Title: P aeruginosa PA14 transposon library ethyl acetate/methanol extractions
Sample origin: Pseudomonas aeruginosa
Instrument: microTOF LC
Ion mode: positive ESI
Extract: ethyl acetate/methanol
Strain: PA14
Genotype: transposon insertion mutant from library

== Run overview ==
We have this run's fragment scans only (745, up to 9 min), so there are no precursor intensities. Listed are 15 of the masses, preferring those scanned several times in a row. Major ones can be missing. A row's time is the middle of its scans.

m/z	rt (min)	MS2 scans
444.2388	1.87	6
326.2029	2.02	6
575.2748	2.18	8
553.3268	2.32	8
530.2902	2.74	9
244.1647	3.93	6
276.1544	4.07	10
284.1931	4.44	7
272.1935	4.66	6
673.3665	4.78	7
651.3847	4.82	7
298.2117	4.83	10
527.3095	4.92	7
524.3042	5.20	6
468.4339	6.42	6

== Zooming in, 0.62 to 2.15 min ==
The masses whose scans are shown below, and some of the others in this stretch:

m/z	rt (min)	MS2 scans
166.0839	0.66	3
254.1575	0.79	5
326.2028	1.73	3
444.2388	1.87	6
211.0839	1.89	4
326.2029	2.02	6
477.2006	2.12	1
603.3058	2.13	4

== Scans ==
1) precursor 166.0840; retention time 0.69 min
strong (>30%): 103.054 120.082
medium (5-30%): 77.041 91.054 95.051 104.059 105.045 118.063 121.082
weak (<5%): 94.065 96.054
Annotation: C9H12NO2+; most likely C9H11NO2 as [M+H]+. No structure assigned.
Chance of each structure for C9H11NO2 [M+H]+: Phenylalanine, NC(Cc1ccccc1)C(=O)O, p=0.29; something else, p=0.71
Assigned peaks: 120.082: C8H10N+; 103.054: C8H7+; 95.051: C6H7O+; 94.065: C6H8N+; 91.054: C7H7+

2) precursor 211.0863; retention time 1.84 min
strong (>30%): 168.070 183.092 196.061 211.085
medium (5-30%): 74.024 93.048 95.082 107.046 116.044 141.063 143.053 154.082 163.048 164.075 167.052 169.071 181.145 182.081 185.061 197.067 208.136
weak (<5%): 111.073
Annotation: Tentatively Pyocyanin, C[n+]1c2ccccc2nc2c([O-])cccc21 (C13H10N2O, [M+H]+). A better scan would help confirm this.
Chance of each structure for C13H10N2O [M+H]+: Pyocyanin, C[n+]1c2ccccc2nc2c([O-])cccc21, p=0.50; something else, p=0.50
Assigned peaks: 211.085: C13H11N2O+ precursor; 183.092: C12H11N2+

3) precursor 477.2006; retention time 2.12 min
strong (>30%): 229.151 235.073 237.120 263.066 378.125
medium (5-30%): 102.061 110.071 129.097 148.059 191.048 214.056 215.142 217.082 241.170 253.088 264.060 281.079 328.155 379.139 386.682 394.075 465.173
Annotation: Tentative composition C20H30N4NaO8+. Another ion of the same compound would help confirm this.
Assigned peaks: 378.125: C15H21N3NaO7+; 229.151: C9H22N2NaO3+; 214.056: C5H12NO8+; 148.059: C5H10NO4+; 110.071: C5H8N3+

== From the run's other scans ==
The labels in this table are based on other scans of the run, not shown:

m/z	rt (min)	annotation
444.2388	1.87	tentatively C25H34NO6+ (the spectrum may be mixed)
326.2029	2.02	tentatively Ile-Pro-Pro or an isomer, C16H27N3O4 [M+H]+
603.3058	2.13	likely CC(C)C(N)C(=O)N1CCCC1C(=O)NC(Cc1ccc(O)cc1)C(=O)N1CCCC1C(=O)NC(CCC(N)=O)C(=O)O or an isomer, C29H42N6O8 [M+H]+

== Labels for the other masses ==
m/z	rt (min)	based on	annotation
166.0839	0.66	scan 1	probably C9H11NO2 [M+H]+
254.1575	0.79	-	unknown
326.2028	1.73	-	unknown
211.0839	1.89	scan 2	tentatively Pyocyanin, C13H10N2O [M+H]+
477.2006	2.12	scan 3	tentatively C20H30N4NaO8+